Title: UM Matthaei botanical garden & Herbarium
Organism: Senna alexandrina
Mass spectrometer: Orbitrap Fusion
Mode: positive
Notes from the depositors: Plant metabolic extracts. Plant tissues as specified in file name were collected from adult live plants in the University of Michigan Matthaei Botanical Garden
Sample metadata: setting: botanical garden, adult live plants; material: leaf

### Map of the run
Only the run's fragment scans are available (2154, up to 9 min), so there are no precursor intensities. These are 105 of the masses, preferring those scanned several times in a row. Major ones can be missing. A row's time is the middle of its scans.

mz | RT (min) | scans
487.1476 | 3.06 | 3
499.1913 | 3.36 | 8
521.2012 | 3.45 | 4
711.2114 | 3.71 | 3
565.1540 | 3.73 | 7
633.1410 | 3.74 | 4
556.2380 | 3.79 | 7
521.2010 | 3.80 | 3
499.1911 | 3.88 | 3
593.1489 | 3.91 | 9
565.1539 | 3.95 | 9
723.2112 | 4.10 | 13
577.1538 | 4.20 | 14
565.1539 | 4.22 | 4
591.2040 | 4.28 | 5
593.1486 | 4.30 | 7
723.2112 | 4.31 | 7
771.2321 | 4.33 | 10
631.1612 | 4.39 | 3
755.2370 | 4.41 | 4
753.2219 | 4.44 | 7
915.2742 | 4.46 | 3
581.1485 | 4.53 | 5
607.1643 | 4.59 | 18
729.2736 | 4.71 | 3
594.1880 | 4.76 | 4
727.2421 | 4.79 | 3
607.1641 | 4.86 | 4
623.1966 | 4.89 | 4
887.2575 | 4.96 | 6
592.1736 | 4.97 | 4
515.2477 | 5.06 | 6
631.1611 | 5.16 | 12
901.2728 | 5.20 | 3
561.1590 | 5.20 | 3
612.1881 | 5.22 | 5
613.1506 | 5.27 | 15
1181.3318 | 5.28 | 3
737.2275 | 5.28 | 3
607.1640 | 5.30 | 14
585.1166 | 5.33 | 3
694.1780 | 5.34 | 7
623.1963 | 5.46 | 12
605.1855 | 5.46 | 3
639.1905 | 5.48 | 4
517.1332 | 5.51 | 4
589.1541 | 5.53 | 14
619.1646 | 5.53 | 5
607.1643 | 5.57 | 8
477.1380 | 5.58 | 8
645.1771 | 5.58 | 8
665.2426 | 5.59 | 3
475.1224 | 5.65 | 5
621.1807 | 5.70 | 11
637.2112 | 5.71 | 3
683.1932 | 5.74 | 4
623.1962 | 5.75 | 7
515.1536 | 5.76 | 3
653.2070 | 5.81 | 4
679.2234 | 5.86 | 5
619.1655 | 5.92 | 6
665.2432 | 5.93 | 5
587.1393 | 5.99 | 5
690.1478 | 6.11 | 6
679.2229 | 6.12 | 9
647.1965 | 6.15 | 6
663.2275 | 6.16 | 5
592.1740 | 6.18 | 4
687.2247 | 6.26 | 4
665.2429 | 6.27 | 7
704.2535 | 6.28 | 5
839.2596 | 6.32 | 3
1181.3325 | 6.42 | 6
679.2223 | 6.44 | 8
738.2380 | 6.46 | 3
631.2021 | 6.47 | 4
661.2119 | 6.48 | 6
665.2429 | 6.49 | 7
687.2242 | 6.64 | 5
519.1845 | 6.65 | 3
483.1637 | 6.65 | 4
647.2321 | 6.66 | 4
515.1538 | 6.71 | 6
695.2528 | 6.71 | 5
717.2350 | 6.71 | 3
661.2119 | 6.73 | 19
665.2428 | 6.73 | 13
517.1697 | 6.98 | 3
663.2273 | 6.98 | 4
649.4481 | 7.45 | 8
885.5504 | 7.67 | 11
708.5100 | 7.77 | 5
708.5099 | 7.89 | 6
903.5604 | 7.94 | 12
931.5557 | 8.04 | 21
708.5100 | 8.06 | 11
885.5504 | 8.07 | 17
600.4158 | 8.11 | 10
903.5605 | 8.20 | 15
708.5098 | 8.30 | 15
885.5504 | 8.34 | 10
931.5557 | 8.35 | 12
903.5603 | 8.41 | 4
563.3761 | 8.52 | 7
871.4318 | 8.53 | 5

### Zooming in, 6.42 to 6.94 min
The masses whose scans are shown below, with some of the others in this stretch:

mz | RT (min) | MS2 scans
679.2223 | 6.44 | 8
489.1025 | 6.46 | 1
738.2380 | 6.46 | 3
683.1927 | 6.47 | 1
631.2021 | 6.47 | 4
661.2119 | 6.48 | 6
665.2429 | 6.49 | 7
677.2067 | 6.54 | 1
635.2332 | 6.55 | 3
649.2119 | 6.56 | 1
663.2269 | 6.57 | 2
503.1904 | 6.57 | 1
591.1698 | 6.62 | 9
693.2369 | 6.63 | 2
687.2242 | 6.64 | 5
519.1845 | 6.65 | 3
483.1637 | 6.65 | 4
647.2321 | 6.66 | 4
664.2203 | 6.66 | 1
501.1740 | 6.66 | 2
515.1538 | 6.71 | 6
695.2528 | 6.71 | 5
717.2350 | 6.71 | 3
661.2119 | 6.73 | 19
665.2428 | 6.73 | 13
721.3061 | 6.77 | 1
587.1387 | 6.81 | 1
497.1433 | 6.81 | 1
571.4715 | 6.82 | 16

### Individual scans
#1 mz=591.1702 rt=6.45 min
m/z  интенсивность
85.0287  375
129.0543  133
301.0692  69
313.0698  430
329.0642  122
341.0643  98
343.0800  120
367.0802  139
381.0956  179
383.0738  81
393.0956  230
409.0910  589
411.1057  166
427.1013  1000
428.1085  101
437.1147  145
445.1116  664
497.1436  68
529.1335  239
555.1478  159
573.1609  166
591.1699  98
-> Ion C28H31O14+, likely [M+H]+ of C28H30O14; structure open. Likely class: Flavonoids.
Peak formulas, by exact mass:
- 591.1699: C28H31O14+ precursor
- 573.1609: C28H29O13+ (loss of H2O)
- 555.1478: C28H27O12+ (loss of 2 H2O)
- 529.1335: C26H25O12+ (loss of C2H6O2)
- 497.1436: C26H25O10+ (loss of C2H6O4)
- 445.1116: C22H21O10+ (loss of C6H10O4)
- 428.1085: C22H20O9+•
- 427.1013: C22H19O9+ (loss of C6H12O5)
- 409.0910: C22H17O8+ (loss of C6H14O6)
- 393.0956: C22H17O7+ (loss of C6H14O7)
- 381.0956: C21H17O7+
- 367.0802: C20H15O7+
- 343.0800: C18H15O7+
- 341.0643: C18H13O7+
- 329.0642: C17H13O7+
- 129.0543: C6H9O3+
- 85.0287: C4H5O2+

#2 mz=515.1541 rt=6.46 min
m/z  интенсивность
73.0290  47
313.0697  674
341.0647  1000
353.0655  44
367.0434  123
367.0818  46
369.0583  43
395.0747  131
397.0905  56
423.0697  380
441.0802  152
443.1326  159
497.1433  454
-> Best ion formula, uncertain: C26H27O11+.
Peak formulas, by exact mass:
- 497.1433: C26H25O10+ (loss of H2O)
- 443.1326: C23H23O9+ (loss of C3H4O2)
- 441.0802: C22H17O10+ (loss of C4H10O)
- 397.0905: C21H17O8+ (loss of C5H10O3)
- 395.0747: C21H15O8+ (loss of C5H12O3)
- 367.0818: C20H15O7+ (loss of C6H12O4)
- 367.0434: C19H11O8+ (loss of C7H16O3)
- 353.0655: C19H13O7+ (loss of C7H14O4)
- 341.0647: C18H13O7+ (loss of C8H14O4)
- 73.0290: C3H5O2+

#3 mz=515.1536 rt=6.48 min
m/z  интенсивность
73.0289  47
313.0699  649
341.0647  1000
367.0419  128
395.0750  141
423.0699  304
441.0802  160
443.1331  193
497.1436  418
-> Best ion formula, uncertain: C26H27O11+.
Peak formulas, by exact mass:
- 497.1436: C26H25O10+ (loss of H2O)
- 443.1331: C23H23O9+ (loss of C3H4O2)
- 441.0802: C22H17O10+ (loss of C4H10O)
- 395.0750: C21H15O8+ (loss of C5H12O3)
- 341.0647: C18H13O7+ (loss of C8H14O4)
- 73.0289: C3H5O2+

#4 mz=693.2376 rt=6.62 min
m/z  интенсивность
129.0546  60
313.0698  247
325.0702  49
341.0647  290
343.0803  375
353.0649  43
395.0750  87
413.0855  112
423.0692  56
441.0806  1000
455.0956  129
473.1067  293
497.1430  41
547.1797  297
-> Neutral losses: C6H10O4 to 547.1797. Formula candidates: C33H41O16+ 0.85. If right, neutral C33H40O16, [M+H]+. If C33H41O16+: fragment formulas: 547.1797 C27H31O12+, 497.1430 C26H25O10+, 473.1067 C23H21O11+, 455.0956 C23H19O10+, 441.0806 C22H17O10+, 413.0855 C21H17O9+, 395.0750 C21H15O8+, 353.0649 C19H13O7+, 343.0803 C18H15O7+, 341.0647 C18H13O7+, 325.0702 C18H13O6+, 129.0546 C6H9O3+. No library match.

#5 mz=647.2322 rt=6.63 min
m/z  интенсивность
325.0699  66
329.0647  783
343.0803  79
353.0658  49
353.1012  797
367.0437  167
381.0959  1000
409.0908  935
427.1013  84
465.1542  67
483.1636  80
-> Ion C32H39O14+, likely [M+H]+ of C32H38O14; structure open. Likely class: Flavonoids.
Peak formulas, by exact mass:
- 483.1636: C26H27O9+ (loss of C6H12O5)
- 465.1542: C26H25O8+ (loss of C6H14O6)
- 427.1013: C22H19O9+
- 409.0908: C22H17O8+
- 381.0959: C21H17O7+
- 367.0437: C19H11O8+
- 353.1012: C20H17O6+
- 353.0658: C19H13O7+
- 343.0803: C18H15O7+
- 329.0647: C17H13O7+
- 325.0699: C18H13O6+

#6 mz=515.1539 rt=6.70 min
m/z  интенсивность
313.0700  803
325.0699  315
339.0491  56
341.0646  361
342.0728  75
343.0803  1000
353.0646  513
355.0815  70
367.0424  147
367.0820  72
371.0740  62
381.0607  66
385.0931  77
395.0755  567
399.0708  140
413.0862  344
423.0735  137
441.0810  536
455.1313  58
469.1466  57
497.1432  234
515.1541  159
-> Ion C26H27O11+, likely [M+H]+ of C26H26O11; structure open.
Peak formulas, by exact mass:
- 515.1541: C26H27O11+ precursor
- 497.1432: C26H25O10+ (loss of H2O)
- 441.0810: C22H17O10+ (loss of C4H10O)
- 413.0862: C21H17O9+ (loss of C5H10O2)
- 399.0708: C20H15O9+ (loss of C6H12O2)
- 395.0755: C21H15O8+ (loss of C5H12O3)
- 385.0931: C20H17O8+ (loss of C6H10O3)
- 381.0607: C20H13O8+ (loss of C6H14O3)
- 367.0820: C20H15O7+ (loss of C6H12O4)
- 355.0815: C19H15O7+ (loss of C7H12O4)
- 353.0646: C19H13O7+ (loss of C7H14O4)
- 343.0803: C18H15O7+ (loss of C8H12O4)
- 341.0646: C18H13O7+ (loss of C8H14O4)
- 339.0491: C18H11O7+ (loss of C8H16O4)
- 325.0699: C18H13O6+ (loss of C8H14O5)

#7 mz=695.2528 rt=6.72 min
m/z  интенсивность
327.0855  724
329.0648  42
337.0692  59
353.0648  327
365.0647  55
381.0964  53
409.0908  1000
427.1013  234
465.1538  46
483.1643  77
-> Best formula C27H43N4O15P as [M+H]+; not identified further.
Peak formulas, by exact mass:
- 409.0908: C15H22O11P+

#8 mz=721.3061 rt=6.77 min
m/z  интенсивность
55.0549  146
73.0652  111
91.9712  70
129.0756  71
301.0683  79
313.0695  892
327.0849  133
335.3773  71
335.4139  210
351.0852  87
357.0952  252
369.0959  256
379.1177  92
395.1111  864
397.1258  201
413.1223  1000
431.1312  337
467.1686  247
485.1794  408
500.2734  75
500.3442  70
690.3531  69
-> Fragments with one fitting formula: 73.0652 C4H9O+, 55.0549 C4H7+. No confident formula. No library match.

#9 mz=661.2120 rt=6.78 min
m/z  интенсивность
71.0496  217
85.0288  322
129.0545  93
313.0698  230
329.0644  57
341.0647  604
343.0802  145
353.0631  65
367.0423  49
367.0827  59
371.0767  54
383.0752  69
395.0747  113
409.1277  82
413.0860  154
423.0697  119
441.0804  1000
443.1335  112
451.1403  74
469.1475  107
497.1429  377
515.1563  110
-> Ion C32H37O15+, likely [M+H]+ of C32H36O15; structure open. Likely class: Flavonoids.
Peak formulas, by exact mass:
- 515.1563: C26H27O11+ (loss of C6H10O4)
- 497.1429: C26H25O10+ (loss of C6H12O5)
- 469.1475: C25H25O9+ (loss of C7H12O6)
- 451.1403: C25H23O8+
- 443.1335: C23H23O9+
- 441.0804: C22H17O10+
- 423.0697: C22H15O9+
- 413.0860: C21H17O9+
- 409.1277: C23H21O7+
- 395.0747: C21H15O8+
- 383.0752: C20H15O8+
- 371.0767: C19H15O8+
- 367.0827: C20H15O7+
- 343.0802: C18H15O7+
- 341.0647: C18H13O7+
- 329.0644: C17H13O7+
- 129.0545: C6H9O3+
- 85.0288: C4H5O2+
- 71.0496: C4H7O+

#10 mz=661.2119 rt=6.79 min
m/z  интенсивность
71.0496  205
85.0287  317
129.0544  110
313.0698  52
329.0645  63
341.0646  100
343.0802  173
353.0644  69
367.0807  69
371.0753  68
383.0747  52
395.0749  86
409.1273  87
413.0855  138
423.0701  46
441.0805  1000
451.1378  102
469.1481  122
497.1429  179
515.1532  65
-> Ion C32H37O15+, likely [M+H]+ of C32H36O15; structure open. Likely class: Flavonoids.
Peak formulas, by exact mass:
- 515.1532: C26H27O11+ (loss of C6H10O4)
- 497.1429: C26H25O10+ (loss of C6H12O5)
- 469.1481: C25H25O9+ (loss of C7H12O6)
- 451.1378: C25H23O8+
- 441.0805: C22H17O10+
- 423.0701: C22H15O9+
- 413.0855: C21H17O9+
- 409.1273: C23H21O7+
- 395.0749: C21H15O8+
- 383.0747: C20H15O8+
- 371.0753: C19H15O8+
- 367.0807: C20H15O7+
- 353.0644: C19H13O7+
- 343.0802: C18H15O7+
- 341.0646: C18H13O7+
- 329.0645: C17H13O7+
- 129.0544: C6H9O3+
- 85.0287: C4H5O2+
- 71.0496: C4H7O+

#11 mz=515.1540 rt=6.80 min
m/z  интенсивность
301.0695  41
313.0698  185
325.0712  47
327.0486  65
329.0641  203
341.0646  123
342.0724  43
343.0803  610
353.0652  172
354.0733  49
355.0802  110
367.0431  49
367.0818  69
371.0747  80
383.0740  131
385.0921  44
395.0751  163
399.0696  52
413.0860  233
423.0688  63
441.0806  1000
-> Ion C26H27O11+, likely [M+H]+ of C26H26O11; structure open.
Peak formulas, by exact mass:
- 441.0806: C22H17O10+ (loss of C4H10O)
- 413.0860: C21H17O9+ (loss of C5H10O2)
- 399.0696: C20H15O9+ (loss of C6H12O2)
- 395.0751: C21H15O8+ (loss of C5H12O3)
- 385.0921: C20H17O8+ (loss of C6H10O3)
- 371.0747: C19H15O8+ (loss of C7H12O3)
- 367.0818: C20H15O7+ (loss of C6H12O4)
- 355.0802: C19H15O7+ (loss of C7H12O4)
- 353.0652: C19H13O7+ (loss of C7H14O4)
- 343.0803: C18H15O7+ (loss of C8H12O4)
- 341.0646: C18H13O7+ (loss of C8H14O4)
- 327.0486: C17H11O7+ (loss of C9H16O4)
- 325.0712: C18H13O6+ (loss of C8H14O5)
- 301.0695: C16H13O6+

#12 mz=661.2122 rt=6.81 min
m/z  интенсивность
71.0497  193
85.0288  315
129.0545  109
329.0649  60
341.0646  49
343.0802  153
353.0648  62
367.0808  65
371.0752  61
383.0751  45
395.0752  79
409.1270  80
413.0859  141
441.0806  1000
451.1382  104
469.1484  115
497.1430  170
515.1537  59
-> Ion C32H37O15+, likely [M+H]+ of C32H36O15; structure open. Likely class: Flavonoids.
Peak formulas, by exact mass:
- 515.1537: C26H27O11+ (loss of C6H10O4)
- 497.1430: C26H25O10+ (loss of C6H12O5)
- 469.1484: C25H25O9+ (loss of C7H12O6)
- 451.1382: C25H23O8+
- 441.0806: C22H17O10+
- 413.0859: C21H17O9+
- 409.1270: C23H21O7+
- 395.0752: C21H15O8+
- 383.0751: C20H15O8+
- 371.0752: C19H15O8+
- 367.0808: C20H15O7+
- 353.0648: C19H13O7+
- 343.0802: C18H15O7+
- 341.0646: C18H13O7+
- 329.0649: C17H13O7+
- 129.0545: C6H9O3+
- 85.0288: C4H5O2+
- 71.0497: C4H7O+

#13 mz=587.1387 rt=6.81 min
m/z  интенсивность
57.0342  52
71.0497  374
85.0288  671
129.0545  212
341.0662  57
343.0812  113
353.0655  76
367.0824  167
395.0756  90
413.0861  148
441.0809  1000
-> Neutral losses: C6H10O4 to 441.0809. Fragments with one fitting formula: 85.0288 C4H5O2+, 71.0497 C4H7O+, 57.0342 C3H5O+. No confident formula. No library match.

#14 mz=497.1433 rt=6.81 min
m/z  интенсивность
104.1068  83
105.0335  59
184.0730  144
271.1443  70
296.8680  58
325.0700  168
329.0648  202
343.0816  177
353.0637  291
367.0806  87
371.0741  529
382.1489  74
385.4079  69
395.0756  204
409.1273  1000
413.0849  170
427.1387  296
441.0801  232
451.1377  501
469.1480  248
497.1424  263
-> Composition C26H25O10+; not identified further. Another ion of the same compound would help confirm this.
Peak formulas, by exact mass:
- 497.1424: C26H25O10+ precursor
- 469.1480: C25H25O9+ (loss of CO)
- 451.1377: C25H23O8+ (loss of CH2O2)
- 441.0801: C22H17O10+ (loss of C4H8)
- 427.1387: C23H23O8+ (loss of C3H2O2)
- 413.0849: C21H17O9+ (loss of C5H8O)
- 409.1273: C23H21O7+ (loss of C3H4O3)
- 395.0756: C21H15O8+ (loss of C5H10O2)
- 367.0806: C20H15O7+ (loss of C6H10O3)
- 343.0816: C18H15O7+ (loss of C8H10O3)
- 329.0648: C17H13O7+ (loss of C9H12O3)
- 325.0700: C18H13O6+ (loss of C8H12O4)
- 105.0335: C7H5O+

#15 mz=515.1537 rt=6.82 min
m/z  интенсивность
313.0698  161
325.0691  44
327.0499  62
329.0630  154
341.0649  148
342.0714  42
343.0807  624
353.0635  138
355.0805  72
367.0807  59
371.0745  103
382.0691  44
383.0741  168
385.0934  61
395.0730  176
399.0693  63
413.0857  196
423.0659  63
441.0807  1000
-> Ion C26H27O11+, likely [M+H]+ of C26H26O11; structure open.
Peak formulas, by exact mass:
- 441.0807: C22H17O10+ (loss of C4H10O)
- 413.0857: C21H17O9+ (loss of C5H10O2)
- 385.0934: C20H17O8+ (loss of C6H10O3)
- 367.0807: C20H15O7+ (loss of C6H12O4)
- 355.0805: C19H15O7+ (loss of C7H12O4)
- 343.0807: C18H15O7+ (loss of C8H12O4)
- 341.0649: C18H13O7+ (loss of C8H14O4)
- 327.0499: C17H11O7+ (loss of C9H16O4)

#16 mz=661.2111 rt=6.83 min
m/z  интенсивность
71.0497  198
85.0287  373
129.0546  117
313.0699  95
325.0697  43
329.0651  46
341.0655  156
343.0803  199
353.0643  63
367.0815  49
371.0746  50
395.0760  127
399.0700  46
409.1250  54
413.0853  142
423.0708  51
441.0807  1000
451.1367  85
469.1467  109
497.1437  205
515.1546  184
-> Ion C32H37O15+, likely [M+H]+ of C32H36O15; structure open. Likely class: Flavonoids.
Peak formulas, by exact mass:
- 515.1546: C26H27O11+ (loss of C6H10O4)
- 497.1437: C26H25O10+ (loss of C6H12O5)
- 441.0807: C22H17O10+
- 423.0708: C22H15O9+
- 413.0853: C21H17O9+
- 399.0700: C20H15O9+
- 395.0760: C21H15O8+
- 371.0746: C19H15O8+
- 367.0815: C20H15O7+
- 353.0643: C19H13O7+
- 343.0803: C18H15O7+
- 341.0655: C18H13O7+
- 329.0651: C17H13O7+
- 325.0697: C18H13O6+
- 129.0546: C6H9O3+
- 85.0287: C4H5O2+
- 71.0497: C4H7O+

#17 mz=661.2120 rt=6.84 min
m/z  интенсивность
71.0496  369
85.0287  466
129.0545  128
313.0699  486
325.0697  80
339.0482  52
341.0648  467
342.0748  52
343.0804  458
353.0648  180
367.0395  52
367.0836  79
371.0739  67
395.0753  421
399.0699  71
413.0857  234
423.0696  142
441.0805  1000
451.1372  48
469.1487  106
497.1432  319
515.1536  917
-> Ion C32H37O15+, likely [M+H]+ of C32H36O15; structure open. Likely class: Flavonoids.
Peak formulas, by exact mass:
- 515.1536: C26H27O11+ (loss of C6H10O4)
- 497.1432: C26H25O10+ (loss of C6H12O5)
- 469.1487: C25H25O9+ (loss of C7H12O6)
- 451.1372: C25H23O8+
- 441.0805: C22H17O10+
- 423.0696: C22H15O9+
- 413.0857: C21H17O9+
- 399.0699: C20H15O9+
- 395.0753: C21H15O8+
- 353.0648: C19H13O7+
- 343.0804: C18H15O7+
- 341.0648: C18H13O7+
- 325.0697: C18H13O6+
- 129.0545: C6H9O3+
- 85.0287: C4H5O2+
- 71.0496: C4H7O+

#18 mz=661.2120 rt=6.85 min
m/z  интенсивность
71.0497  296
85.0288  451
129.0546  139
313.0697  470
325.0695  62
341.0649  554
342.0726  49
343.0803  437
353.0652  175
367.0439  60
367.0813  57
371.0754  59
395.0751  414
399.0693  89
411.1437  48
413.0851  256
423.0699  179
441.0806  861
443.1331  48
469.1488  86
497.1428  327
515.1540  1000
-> Ion C32H37O15+, likely [M+H]+ of C32H36O15; structure open. Likely class: Flavonoids.
Peak formulas, by exact mass:
- 515.1540: C26H27O11+ (loss of C6H10O4)
- 497.1428: C26H25O10+ (loss of C6H12O5)
- 469.1488: C25H25O9+ (loss of C7H12O6)
- 443.1331: C23H23O9+
- 441.0806: C22H17O10+
- 423.0699: C22H15O9+
- 413.0851: C21H17O9+
- 411.1437: C23H23O7+
- 399.0693: C20H15O9+
- 395.0751: C21H15O8+
- 371.0754: C19H15O8+
- 367.0813: C20H15O7+
- 367.0439: C19H11O8+
- 353.0652: C19H13O7+
- 343.0803: C18H15O7+
- 341.0649: C18H13O7+
- 325.0695: C18H13O6+
- 129.0546: C6H9O3+
- 85.0288: C4H5O2+
- 71.0497: C4H7O+

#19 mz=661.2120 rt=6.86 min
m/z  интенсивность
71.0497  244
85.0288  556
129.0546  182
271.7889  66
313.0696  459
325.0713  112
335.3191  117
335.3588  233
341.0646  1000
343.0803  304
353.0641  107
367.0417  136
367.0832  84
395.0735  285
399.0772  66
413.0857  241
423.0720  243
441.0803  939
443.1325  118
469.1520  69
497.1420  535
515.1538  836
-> Ion C32H37O15+, likely [M+H]+ of C32H36O15; structure open. Likely class: Flavonoids.
Peak formulas, by exact mass:
- 515.1538: C26H27O11+ (loss of C6H10O4)
- 469.1520: C25H25O9+ (loss of C7H12O6)
- 443.1325: C23H23O9+
- 441.0803: C22H17O10+
- 423.0720: C22H15O9+
- 413.0857: C21H17O9+
- 399.0772: C13H19O14+
- 367.0832: C20H15O7+
- 353.0641: C19H13O7+
- 343.0803: C18H15O7+
- 341.0646: C18H13O7+
- 325.0713: C18H13O6+
- 129.0546: C6H9O3+
- 85.0288: C4H5O2+
- 71.0497: C4H7O+

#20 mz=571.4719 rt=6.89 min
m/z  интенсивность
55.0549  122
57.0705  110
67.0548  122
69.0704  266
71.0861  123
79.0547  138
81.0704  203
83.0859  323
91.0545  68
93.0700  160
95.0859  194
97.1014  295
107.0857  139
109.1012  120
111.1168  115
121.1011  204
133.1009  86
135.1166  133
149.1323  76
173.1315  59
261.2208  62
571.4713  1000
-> Composition C37H63O4+; not identified further. Likely class: Glycerolipids.
Peak formulas, by exact mass:
- 571.4713: C37H63O4+ precursor
- 261.2208: C18H29O+
- 149.1323: C11H17+
- 135.1166: C10H15+
- 133.1009: C10H13+
- 121.1011: C9H13+
- 111.1168: C8H15+
- 109.1012: C8H13+
- 107.0857: C8H11+
- 97.1014: C7H13+
- 95.0859: C7H11+
- 93.0700: C7H9+
- 91.0545: C7H7+
- 83.0859: C6H11+
- 81.0704: C6H9+
- 79.0547: C6H7+
- 71.0861: C5H11+
- 69.0704: C5H9+
- 67.0548: C5H7+
- 57.0705: C4H9+
- 55.0549: C4H7+

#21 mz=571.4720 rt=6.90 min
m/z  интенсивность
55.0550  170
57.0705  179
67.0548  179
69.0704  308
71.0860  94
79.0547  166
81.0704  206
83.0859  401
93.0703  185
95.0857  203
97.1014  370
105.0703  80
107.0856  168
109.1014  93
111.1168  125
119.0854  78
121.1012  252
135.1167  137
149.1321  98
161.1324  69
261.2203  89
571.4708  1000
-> Composition C37H63O4+; not identified further. Likely class: Glycerolipids.
Peak formulas, by exact mass:
- 571.4708: C37H63O4+ precursor
- 261.2203: C18H29O+
- 161.1324: C12H17+
- 149.1321: C11H17+
- 135.1167: C10H15+
- 121.1012: C9H13+
- 119.0854: C9H11+
- 111.1168: C8H15+
- 109.1014: C8H13+
- 107.0856: C8H11+
- 105.0703: C8H9+
- 97.1014: C7H13+
- 95.0857: C7H11+
- 93.0703: C7H9+
- 83.0859: C6H11+
- 81.0704: C6H9+
- 79.0547: C6H7+
- 71.0860: C5H11+
- 69.0704: C5H9+
- 67.0548: C5H7+
- 57.0705: C4H9+
- 55.0550: C4H7+

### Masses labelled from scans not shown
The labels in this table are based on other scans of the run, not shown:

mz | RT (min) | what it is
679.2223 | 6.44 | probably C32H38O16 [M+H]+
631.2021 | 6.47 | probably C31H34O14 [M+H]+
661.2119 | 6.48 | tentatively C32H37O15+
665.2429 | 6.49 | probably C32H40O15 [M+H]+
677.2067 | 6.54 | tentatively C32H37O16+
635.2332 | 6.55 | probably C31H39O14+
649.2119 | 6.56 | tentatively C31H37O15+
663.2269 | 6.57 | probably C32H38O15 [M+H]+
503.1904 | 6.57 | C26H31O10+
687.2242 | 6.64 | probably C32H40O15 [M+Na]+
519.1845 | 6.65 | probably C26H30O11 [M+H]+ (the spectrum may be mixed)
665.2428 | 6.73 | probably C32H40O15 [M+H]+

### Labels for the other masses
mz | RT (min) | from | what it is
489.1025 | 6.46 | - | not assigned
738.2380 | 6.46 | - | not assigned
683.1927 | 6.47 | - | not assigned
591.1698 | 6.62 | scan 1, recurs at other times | probably C28H30O14 [M+H]+ (perhaps background, or a peak's tail)
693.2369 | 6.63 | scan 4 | not assigned
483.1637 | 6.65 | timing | probably [M+H-2H2O]+ of the molecule that gives 519.1845 (C26H30O11)
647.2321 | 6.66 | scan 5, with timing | probably [M+H-H2O]+ of the molecule that gives 665.2428 (C32H40O15)
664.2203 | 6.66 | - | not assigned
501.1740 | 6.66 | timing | probably [M+H-H2O]+ of the molecule that gives 519.1845 (C26H30O11)
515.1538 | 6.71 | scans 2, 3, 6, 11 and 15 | probably C26H26O11 [M+H]+
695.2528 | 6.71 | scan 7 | probably C27H43N4O15P [M+H]+
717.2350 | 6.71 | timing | probably [M+Na]+ of the molecule that gives 695.2528 (C27H43N4O15P)
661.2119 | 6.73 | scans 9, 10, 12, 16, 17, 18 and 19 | probably C32H36O15 [M+H]+
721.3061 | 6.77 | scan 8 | not assigned
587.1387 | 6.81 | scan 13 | not assigned
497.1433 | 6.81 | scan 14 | probably C26H25O10+
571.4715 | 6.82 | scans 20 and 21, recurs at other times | C37H63O4+ (perhaps background, or a peak's tail)

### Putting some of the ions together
- At 6.65 min, 3 masses probably come from one molecule, C26H30O11: 519.1845 [M+H]+, 501.1740 [M+H-H2O]+ and 483.1637 [M+H-2H2O]+.
- At 6.71 min, 2 masses probably come from one molecule, C27H43N4O15P: 695.2528 [M+H]+ and 717.2350 [M+Na]+.
- At 6.73 min, 2 masses probably come from one molecule, C32H40O15: 665.2428 [M+H]+ and 647.2321 [M+H-H2O]+.